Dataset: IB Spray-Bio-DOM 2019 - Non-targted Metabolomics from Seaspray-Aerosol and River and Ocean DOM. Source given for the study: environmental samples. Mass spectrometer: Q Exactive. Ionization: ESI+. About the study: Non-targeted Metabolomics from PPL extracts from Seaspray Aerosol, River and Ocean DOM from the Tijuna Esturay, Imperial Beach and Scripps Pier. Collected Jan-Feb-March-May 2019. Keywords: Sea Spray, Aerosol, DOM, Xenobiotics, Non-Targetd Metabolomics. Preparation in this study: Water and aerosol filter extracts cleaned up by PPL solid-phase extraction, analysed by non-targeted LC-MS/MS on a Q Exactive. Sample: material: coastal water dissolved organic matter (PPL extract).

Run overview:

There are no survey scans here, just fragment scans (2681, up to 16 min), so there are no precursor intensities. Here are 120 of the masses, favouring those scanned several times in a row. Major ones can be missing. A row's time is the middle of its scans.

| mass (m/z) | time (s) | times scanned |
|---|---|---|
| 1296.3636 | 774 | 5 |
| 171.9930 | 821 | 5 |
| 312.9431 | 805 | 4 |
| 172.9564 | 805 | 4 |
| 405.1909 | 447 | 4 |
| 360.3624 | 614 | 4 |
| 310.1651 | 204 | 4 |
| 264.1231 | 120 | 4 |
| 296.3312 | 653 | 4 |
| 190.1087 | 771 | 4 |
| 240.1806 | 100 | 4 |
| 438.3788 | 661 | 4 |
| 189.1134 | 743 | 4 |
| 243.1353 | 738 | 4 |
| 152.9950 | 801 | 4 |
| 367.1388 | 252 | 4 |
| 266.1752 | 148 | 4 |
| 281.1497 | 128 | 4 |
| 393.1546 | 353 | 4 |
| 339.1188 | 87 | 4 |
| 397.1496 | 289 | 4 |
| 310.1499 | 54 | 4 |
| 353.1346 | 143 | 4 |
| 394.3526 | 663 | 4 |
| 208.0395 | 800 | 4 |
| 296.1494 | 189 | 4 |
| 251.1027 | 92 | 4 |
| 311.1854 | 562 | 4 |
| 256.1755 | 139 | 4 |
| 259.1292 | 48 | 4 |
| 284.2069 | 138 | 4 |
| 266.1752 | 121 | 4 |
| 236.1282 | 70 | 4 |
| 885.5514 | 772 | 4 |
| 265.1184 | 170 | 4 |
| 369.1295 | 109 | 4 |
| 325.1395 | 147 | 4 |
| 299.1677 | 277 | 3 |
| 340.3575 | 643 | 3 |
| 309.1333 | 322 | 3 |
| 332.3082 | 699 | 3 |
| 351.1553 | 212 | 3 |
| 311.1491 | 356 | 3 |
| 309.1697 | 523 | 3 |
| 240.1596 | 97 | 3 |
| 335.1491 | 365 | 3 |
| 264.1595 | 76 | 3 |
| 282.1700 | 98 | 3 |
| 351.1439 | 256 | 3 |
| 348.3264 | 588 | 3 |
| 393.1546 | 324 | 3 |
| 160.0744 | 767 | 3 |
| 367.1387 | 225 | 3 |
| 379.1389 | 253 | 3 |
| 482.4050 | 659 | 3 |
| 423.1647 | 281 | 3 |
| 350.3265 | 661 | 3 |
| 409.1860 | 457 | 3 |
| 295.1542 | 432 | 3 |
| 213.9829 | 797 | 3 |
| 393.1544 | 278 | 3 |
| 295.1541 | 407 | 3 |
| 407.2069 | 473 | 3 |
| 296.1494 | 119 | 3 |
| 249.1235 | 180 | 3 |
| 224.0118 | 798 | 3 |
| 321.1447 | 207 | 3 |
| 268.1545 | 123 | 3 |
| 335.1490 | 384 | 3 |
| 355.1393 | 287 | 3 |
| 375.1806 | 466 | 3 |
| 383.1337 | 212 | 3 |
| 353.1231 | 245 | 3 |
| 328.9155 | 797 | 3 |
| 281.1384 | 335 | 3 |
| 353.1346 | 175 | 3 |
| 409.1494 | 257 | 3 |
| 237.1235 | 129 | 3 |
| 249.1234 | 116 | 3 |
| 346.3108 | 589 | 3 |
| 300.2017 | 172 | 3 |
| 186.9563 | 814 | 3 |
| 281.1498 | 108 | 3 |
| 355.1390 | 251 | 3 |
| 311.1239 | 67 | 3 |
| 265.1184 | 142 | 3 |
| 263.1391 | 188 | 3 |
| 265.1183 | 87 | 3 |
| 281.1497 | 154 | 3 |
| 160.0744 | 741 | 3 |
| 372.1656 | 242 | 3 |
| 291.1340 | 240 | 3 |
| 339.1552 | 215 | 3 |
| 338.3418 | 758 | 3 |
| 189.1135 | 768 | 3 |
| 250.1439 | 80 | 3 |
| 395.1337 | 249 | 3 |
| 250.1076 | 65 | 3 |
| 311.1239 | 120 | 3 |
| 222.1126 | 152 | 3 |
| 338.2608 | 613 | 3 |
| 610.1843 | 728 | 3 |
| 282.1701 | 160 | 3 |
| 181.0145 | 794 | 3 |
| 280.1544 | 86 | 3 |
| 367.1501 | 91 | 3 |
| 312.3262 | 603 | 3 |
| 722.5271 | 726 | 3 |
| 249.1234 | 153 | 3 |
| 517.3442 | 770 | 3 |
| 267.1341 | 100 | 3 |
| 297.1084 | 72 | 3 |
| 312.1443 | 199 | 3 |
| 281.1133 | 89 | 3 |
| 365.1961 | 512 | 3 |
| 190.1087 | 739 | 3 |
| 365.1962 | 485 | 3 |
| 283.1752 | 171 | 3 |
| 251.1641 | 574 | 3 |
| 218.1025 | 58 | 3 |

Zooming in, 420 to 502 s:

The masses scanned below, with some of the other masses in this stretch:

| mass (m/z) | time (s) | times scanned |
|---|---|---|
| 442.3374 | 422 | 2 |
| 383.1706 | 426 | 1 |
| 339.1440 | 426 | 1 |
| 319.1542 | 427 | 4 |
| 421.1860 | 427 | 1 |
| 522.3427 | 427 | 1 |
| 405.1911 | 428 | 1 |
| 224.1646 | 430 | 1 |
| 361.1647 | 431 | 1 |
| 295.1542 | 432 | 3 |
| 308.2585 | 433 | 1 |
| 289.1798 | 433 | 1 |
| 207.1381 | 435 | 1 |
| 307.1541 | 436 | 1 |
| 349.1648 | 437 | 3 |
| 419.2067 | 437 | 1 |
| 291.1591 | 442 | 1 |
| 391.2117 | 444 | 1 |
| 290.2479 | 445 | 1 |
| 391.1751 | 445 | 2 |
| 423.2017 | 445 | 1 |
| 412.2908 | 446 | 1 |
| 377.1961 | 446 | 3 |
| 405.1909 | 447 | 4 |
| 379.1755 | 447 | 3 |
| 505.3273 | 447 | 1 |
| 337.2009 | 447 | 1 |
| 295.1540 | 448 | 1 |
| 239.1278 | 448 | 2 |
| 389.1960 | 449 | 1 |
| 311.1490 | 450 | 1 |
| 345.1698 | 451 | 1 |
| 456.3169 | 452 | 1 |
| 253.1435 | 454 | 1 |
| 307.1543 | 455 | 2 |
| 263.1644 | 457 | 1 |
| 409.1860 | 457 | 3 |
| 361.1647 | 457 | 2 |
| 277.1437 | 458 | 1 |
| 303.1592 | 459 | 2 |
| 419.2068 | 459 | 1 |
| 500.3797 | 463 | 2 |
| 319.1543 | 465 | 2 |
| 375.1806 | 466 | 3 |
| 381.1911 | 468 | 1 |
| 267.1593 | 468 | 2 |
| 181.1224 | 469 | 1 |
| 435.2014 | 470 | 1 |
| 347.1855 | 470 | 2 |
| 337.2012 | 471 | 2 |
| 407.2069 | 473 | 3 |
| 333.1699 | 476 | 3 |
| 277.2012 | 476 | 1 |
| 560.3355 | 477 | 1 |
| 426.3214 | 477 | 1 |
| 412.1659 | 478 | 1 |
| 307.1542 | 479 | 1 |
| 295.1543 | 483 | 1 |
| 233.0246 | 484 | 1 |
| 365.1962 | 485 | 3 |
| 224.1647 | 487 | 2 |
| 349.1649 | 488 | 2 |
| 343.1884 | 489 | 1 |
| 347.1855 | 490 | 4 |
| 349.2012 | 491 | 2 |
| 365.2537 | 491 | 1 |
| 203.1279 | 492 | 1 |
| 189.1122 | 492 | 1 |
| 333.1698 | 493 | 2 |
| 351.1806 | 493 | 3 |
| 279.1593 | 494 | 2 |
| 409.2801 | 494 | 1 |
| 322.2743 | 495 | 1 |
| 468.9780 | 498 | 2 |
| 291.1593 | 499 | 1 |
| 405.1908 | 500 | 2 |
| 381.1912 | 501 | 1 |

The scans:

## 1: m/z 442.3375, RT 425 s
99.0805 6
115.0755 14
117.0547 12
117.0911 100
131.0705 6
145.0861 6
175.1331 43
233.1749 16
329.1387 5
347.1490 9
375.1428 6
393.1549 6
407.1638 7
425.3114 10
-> Peaks explained: 175.1331 C9H19O3+, 117.0911 C6H13O2+. [M+NH4]+ of C21H44O8; best candidate, uncertain: PPG (7), CC(O)COC(C)COC(C)COC(C)COC(C)COC(C)COC(C)CO. (p = 0.62).
Structure candidates for C21H44O8 [M+NH4]+, most likely first: PPG (7), CC(O)COC(C)COC(C)COC(C)COC(C)COC(C)COC(C)CO (0.62) | CC(O)COCC(C)OCC(C)OCC(C)OCC(C)OCC(C)OCC(C)O (0.04) | other (0.34)

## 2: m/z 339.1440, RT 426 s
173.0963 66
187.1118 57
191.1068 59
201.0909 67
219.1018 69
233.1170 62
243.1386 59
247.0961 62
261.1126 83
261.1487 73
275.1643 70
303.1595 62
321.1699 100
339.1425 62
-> Assigned product ions: 261.1487 C16H21O3+, 261.1126 C15H17O4+, 219.1018 C13H15O3+, 201.0909 C13H13O2+. Likely formula C17H22O7 ([M+H]+, ion C17H23O7+). (p = 0.88)

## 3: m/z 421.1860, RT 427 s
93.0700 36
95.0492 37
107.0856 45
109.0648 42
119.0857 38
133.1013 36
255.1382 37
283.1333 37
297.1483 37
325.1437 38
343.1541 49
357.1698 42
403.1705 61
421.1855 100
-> Assigned ions: 357.1698 C21H25O5+, 343.1541 C20H23O5+, 109.0648 C7H9O+, 107.0856 C8H11+. Best ion formula, uncertain: C22H29O8+. (p = 0.80)

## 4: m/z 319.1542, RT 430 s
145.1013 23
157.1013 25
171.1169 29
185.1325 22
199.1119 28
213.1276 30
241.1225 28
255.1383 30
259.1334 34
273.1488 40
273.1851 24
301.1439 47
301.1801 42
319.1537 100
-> Fragment formulas: 301.1439 C18H21O4+, 273.1488 C17H21O3+, 259.1334 C16H19O3+, 213.1276 C15H17O+. Likely formula C18H22O5 ([M+H]+, ion C18H23O5+). (p = 0.87)

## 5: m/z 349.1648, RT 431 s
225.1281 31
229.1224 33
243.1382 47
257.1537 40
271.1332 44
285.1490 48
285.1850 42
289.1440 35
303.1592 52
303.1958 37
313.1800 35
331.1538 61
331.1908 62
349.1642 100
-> Assigned product ions: 331.1538 C19H23O5+, 303.1592 C18H23O4+. Likely formula C19H24O6 ([M+H]+, ion C19H25O6+). (p = 0.87)

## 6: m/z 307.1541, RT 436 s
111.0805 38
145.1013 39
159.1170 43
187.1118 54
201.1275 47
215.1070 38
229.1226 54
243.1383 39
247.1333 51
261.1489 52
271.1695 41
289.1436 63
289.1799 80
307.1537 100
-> Ion formula C17H23O5+; adduct and structure open. (p = 1.00)

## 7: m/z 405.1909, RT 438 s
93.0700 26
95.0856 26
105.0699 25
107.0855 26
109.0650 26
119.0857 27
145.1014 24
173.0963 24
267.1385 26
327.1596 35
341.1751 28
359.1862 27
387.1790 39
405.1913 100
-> Fragment formulas: 359.1862 C21H27O5+, 341.1751 C21H25O4+, 327.1596 C20H23O4+, 267.1385 C18H19O2+, 119.0857 C9H11+, 93.0700 C7H9+. Likely formula C22H28O7 ([M+H]+, ion C22H29O7+). (p = 0.86)

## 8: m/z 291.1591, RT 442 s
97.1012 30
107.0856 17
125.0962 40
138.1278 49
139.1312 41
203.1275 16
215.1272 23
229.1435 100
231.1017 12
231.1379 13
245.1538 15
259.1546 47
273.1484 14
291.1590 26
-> Fragment formulas: 215.1272 C11H19O4+, 125.0962 C8H13O+, 107.0856 C8H11+, 97.1012 C7H13+. Ion formula C17H23O4+; adduct and structure open.

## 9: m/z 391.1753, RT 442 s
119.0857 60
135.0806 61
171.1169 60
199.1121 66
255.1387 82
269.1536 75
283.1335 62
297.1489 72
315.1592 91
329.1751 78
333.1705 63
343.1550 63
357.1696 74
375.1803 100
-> Assigned product ions: 329.1751 C20H25O4+, 315.1592 C19H23O4+, 269.1536 C18H21O2+, 255.1387 C17H19O2+. Ion formula C21H27O7+; adduct and structure open. (p = 0.97)

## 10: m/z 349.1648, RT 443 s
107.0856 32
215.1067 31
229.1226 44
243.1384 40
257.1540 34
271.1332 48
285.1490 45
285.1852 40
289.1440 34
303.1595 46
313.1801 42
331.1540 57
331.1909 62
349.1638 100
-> Peaks explained: 331.1540 C19H23O5+, 303.1595 C18H23O4+, 285.1490 C18H21O3+, 271.1332 C17H19O3+. Ion formula C19H25O6+; adduct and structure open. (p = 1.00)

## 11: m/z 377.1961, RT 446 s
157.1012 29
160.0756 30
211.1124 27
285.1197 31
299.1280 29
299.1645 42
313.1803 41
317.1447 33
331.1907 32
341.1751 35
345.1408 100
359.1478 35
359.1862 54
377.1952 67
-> Fragments: 359.1862 C21H27O5+, 341.1751 C21H25O4+, 331.1907 C20H27O4+, 313.1803 C20H25O3+, 299.1645 C19H23O3+, 157.1012 C12H13+. Likely formula C21H28O6 ([M+H]+, ion C21H29O6+). (p = 0.91).
Structure candidates for C21H28O6 [M+H]+, most likely first: picrasin B, COC1=C(C)C2CC(=O)OC3CC4C(C)CC(O)C(=O)C4(C)C(C1=O)C32C (0.08) | 12alpha-Hydroxy-13,18-dehydroparain, C=C1C(O)C(O)C2C3(C)C(=O)C(OC)=CC(C)C3CC3OC(=O)CC1C32C (0.03) | other (0.89)

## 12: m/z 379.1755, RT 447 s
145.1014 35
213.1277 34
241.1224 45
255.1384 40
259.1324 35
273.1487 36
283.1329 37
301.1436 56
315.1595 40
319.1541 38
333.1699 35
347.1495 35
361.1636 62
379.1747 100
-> Assigned product ions: 319.1541 C18H23O5+, 315.1595 C19H23O4+, 301.1436 C18H21O4+, 283.1329 C18H19O3+, 255.1384 C17H19O2+, 241.1224 C16H17O2+. Likely formula C20H26O7 ([M+H]+, ion C20H27O7+). (p = 0.88)

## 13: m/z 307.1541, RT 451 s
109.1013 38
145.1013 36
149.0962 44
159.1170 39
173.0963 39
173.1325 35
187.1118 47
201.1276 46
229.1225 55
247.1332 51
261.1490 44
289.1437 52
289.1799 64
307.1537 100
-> Ion formula C17H23O5+; adduct and structure open. (p = 1.00).
Structure candidates for C17H22O5 [M+H]+, most likely first: Tenulin, CC1CC2OC(=O)C3(C)C2C(OC3(C)O)C2(C)C(=O)C=CC12 (0.10) | other (0.90)

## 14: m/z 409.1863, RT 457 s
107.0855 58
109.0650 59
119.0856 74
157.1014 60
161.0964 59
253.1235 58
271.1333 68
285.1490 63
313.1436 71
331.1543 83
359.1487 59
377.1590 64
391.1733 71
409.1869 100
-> Likely formula C21H28O8 ([M+H]+, ion C21H29O8+). A better scan would help confirm this. (p = 0.75)

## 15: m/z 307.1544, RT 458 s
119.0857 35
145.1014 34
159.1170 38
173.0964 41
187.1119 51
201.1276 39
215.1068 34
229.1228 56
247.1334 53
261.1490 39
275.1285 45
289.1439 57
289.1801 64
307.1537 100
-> Assigned ions: 289.1439 C17H21O4+, 229.1228 C15H17O2+. Ion formula C17H23O5+; adduct and structure open. (p = 1.00).
Structure candidates for C17H22O5 [M+H]+, most likely first: Tenulin, CC1CC2OC(=O)C3(C)C2C(OC3(C)O)C2(C)C(=O)C=CC12 (0.10) | other (0.90)

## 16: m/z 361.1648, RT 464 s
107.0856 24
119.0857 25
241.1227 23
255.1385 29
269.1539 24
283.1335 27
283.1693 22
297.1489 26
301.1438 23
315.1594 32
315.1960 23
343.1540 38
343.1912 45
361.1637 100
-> Assigned product ions: 343.1540 C20H23O5+, 315.1594 C19H23O4+, 283.1335 C18H19O3+, 255.1385 C17H19O2+. Likely formula C20H24O6 ([M+H]+, ion C20H25O6+). (p = 0.85)

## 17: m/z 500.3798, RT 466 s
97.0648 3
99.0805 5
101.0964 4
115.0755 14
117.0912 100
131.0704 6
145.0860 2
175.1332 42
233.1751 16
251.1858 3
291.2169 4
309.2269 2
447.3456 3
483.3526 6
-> Assigned ions: 233.1751 C12H25O4+, 175.1332 C9H19O3+, 117.0912 C6H13O2+, 115.0755 C6H11O2+. Likely PPG (8), CC(O)COC(C)COC(C)COC(C)COC(C)COC(C)COC(C)COC(C)CO (C24H50O9, [M+NH4]+). (p = 0.75).
Structure candidates for C24H50O9 [M+NH4]+, most likely first: PPG (8), CC(O)COC(C)COC(C)COC(C)COC(C)COC(C)COC(C)COC(C)CO (0.75) | OCCCOCCCOCCCOCCCOCCCOCCCOCCCOCCCO (0.05) | CC(O)COC(C)COC(C)COC(C)COCC(C)OCC(C)OCC(C)OCC(C)O (0.04) | other (0.16)

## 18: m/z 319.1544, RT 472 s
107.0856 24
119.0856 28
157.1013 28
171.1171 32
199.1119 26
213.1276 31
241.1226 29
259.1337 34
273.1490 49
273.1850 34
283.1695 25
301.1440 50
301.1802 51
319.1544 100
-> Peaks explained: 301.1440 C18H21O4+, 273.1490 C17H21O3+, 259.1337 C16H19O3+, 171.1171 C13H15+. Likely formula C18H22O5 ([M+H]+, ion C18H23O5+). (p = 0.87)

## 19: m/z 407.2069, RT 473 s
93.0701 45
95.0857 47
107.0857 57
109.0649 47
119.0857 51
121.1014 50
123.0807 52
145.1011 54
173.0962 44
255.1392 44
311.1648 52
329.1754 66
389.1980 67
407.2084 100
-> Assigned product ions: 329.1754 C20H25O4+, 311.1648 C20H23O3+, 123.0807 C8H11O+, 121.1014 C9H13+, 119.0857 C9H11+, 107.0857 C8H11+. Likely formula C22H30O7 ([M+H]+, ion C22H31O7+). (p = 0.84) Likely class: Prenol lipids.

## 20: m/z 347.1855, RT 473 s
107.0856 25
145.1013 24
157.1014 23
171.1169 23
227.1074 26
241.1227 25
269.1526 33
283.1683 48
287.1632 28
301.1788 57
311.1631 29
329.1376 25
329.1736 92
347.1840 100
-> Assigned product ions: 241.1227 C16H17O2+, 227.1074 C15H15O2+, 107.0856 C8H11+. Ion formula C20H27O5+; adduct and structure open. (p = 1.00)

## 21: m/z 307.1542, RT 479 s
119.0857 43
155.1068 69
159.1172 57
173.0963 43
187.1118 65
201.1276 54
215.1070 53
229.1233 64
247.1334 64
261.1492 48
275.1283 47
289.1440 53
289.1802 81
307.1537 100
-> Fragment formulas: 247.1334 C15H19O3+, 229.1233 C15H17O2+, 201.1276 C14H17O+, 187.1118 C13H15O+, 159.1172 C12H15+, 155.1068 C9H15O2+. Ion formula C17H23O5+; adduct and structure open. (p = 1.00)

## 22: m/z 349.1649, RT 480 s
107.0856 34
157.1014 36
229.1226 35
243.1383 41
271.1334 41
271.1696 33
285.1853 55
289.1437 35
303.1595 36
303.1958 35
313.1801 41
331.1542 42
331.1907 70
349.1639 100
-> Peaks explained: 331.1542 C19H23O5+, 271.1334 C17H19O3+, 243.1383 C16H19O2+. Likely formula C19H24O6 ([M+H]+, ion C19H25O6+). (p = 0.86)

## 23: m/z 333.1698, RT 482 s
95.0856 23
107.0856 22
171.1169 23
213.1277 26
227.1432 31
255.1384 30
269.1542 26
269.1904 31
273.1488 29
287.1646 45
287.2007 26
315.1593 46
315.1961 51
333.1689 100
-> Fragment formulas: 315.1593 C19H23O4+, 287.1646 C18H23O3+, 255.1384 C17H19O2+, 227.1432 C16H19O+. Ion formula C19H25O5+; adduct and structure open. (p = 1.00)

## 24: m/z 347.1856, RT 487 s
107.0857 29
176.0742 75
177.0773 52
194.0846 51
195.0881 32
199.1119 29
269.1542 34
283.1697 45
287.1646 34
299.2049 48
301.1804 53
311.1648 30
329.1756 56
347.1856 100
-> Fragment formulas: 329.1756 C20H25O4+, 301.1804 C19H25O3+, 283.1697 C19H23O2+. Ion formula C20H27O5+; adduct and structure open. (p = 1.00)

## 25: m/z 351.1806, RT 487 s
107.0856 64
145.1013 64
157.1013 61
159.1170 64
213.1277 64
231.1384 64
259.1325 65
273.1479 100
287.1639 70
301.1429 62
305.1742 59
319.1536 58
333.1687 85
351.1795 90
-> Likely formula C19H26O6 ([M+H]+, ion C19H27O6+). (p = 0.84)

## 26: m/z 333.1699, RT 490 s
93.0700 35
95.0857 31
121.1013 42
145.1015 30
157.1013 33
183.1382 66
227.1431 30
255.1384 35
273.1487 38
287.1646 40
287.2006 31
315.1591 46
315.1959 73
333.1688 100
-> Fragment formulas: 315.1591 C19H23O4+, 287.1646 C18H23O3+, 183.1382 C11H19O2+, 121.1013 C9H13+. Ion formula C19H25O5+; adduct and structure open. (p = 1.00)

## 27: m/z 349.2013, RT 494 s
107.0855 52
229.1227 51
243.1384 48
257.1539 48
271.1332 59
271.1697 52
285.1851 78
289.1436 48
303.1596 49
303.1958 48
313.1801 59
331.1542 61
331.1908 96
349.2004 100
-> Assigned product ions: 331.1908 C20H27O4+, 313.1801 C20H25O3+, 285.1851 C19H25O2+, 271.1332 C17H19O3+. Likely formula C20H28O5 ([M+H]+, ion C20H29O5+). (p = 0.89)

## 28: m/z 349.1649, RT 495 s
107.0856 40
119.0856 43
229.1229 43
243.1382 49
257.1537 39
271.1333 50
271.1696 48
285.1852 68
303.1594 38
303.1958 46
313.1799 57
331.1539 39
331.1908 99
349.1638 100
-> Assigned product ions: 271.1696 C18H23O2+, 271.1333 C17H19O3+, 243.1382 C16H19O2+, 229.1229 C15H17O2+. Likely formula C19H24O6 ([M+H]+, ion C19H25O6+). (p = 0.85)

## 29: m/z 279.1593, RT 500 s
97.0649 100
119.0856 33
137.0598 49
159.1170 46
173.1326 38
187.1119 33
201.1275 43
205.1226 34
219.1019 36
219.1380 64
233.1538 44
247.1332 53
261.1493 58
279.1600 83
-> Fragments: 219.1380 C14H19O2+, 97.0649 C6H9O+. Ion formula C16H23O4+; adduct and structure open. (p = 1.00)

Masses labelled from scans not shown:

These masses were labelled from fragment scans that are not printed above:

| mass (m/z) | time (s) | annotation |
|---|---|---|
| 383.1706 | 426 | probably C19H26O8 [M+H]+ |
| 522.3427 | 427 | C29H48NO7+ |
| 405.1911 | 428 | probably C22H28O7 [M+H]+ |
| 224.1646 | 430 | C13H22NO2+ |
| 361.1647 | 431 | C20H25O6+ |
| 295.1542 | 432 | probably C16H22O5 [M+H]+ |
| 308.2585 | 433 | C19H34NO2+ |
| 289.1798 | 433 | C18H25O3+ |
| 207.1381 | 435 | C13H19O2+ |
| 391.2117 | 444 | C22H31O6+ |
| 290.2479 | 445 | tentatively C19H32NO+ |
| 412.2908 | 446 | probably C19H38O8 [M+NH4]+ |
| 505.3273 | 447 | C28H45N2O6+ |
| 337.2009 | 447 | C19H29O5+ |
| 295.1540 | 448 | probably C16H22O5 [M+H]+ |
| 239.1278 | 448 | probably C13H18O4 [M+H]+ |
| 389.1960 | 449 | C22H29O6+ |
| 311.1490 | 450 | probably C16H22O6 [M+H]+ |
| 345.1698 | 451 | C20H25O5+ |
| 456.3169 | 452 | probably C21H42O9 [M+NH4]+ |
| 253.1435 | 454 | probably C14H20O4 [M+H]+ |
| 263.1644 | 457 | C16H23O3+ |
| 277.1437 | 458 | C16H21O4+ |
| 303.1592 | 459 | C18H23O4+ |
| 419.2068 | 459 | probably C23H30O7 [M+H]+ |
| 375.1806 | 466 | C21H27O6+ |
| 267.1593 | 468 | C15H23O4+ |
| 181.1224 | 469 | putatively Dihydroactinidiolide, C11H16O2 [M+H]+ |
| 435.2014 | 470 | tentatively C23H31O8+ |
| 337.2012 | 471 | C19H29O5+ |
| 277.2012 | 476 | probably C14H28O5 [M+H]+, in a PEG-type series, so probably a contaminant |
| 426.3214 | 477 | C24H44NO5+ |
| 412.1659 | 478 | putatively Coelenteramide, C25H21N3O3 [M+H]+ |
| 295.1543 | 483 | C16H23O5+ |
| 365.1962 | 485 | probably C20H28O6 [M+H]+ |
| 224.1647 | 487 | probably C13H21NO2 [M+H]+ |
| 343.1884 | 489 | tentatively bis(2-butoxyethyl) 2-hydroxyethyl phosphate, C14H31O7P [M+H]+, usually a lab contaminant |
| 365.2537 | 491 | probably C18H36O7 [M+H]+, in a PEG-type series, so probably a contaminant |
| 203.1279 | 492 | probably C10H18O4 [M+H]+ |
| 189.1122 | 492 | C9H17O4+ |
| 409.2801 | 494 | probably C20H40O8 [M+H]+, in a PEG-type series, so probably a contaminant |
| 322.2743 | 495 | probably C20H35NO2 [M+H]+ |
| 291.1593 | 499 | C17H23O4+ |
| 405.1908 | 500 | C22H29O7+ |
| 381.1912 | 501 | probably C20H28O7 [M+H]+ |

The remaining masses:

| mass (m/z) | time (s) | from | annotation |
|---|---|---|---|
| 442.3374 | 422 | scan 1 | tentatively PPG (7), C21H44O8 [M+NH4]+, usually a lab contaminant |
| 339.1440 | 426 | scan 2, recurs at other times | probably C17H22O7 [M+H]+ (perhaps background, or a peak's tail) |
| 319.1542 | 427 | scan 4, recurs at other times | probably C18H22O5 [M+H]+ (perhaps background, or a peak's tail) |
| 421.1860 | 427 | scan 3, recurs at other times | tentatively C22H29O8+ (perhaps background, or a peak's tail) |
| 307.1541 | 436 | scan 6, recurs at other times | C17H23O5+ (perhaps background, or a peak's tail) |
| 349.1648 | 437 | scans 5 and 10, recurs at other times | probably C19H24O6 [M+H]+ (perhaps background, or a peak's tail) |
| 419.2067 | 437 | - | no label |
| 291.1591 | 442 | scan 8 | probably C17H23O4+ |
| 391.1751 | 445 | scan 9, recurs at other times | C21H27O7+ (perhaps background, or a peak's tail) |
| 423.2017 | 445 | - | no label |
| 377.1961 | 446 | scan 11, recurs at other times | probably C21H28O6 [M+H]+ (perhaps background, or a peak's tail) |
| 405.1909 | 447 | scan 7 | probably C22H28O7 [M+H]+ |
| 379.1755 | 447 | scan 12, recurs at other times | probably C20H26O7 [M+H]+ (perhaps background, or a peak's tail) |
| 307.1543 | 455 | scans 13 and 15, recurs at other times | C17H23O5+ (perhaps background, or a peak's tail) |
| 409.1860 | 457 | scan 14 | probably C21H28O8 [M+H]+ |
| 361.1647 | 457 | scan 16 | probably C20H24O6 [M+H]+ |
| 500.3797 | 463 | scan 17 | likely PPG (8), C24H50O9 [M+NH4]+, usually a lab contaminant |
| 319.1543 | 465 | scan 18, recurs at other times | probably C18H22O5 [M+H]+ (perhaps background, or a peak's tail) |
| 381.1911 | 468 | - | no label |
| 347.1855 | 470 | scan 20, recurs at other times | C20H27O5+ (perhaps background, or a peak's tail) |
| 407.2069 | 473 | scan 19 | probably C22H30O7 [M+H]+ |
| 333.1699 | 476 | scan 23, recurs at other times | C19H25O5+ (perhaps background, or a peak's tail) |
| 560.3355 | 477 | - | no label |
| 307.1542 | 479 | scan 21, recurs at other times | C17H23O5+ (perhaps background, or a peak's tail) |
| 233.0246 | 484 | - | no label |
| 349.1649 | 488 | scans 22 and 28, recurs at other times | probably C19H24O6 [M+H]+ (perhaps background, or a peak's tail) |
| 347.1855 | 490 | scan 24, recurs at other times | C20H27O5+ (perhaps background, or a peak's tail) |
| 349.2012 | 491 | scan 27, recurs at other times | probably C20H28O5 [M+H]+ (perhaps background, or a peak's tail) |
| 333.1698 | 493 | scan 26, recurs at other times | C19H25O5+ (perhaps background, or a peak's tail) |
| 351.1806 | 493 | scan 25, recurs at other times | probably C19H26O6 [M+H]+ (perhaps background, or a peak's tail) |
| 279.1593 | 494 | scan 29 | C16H23O4+ |
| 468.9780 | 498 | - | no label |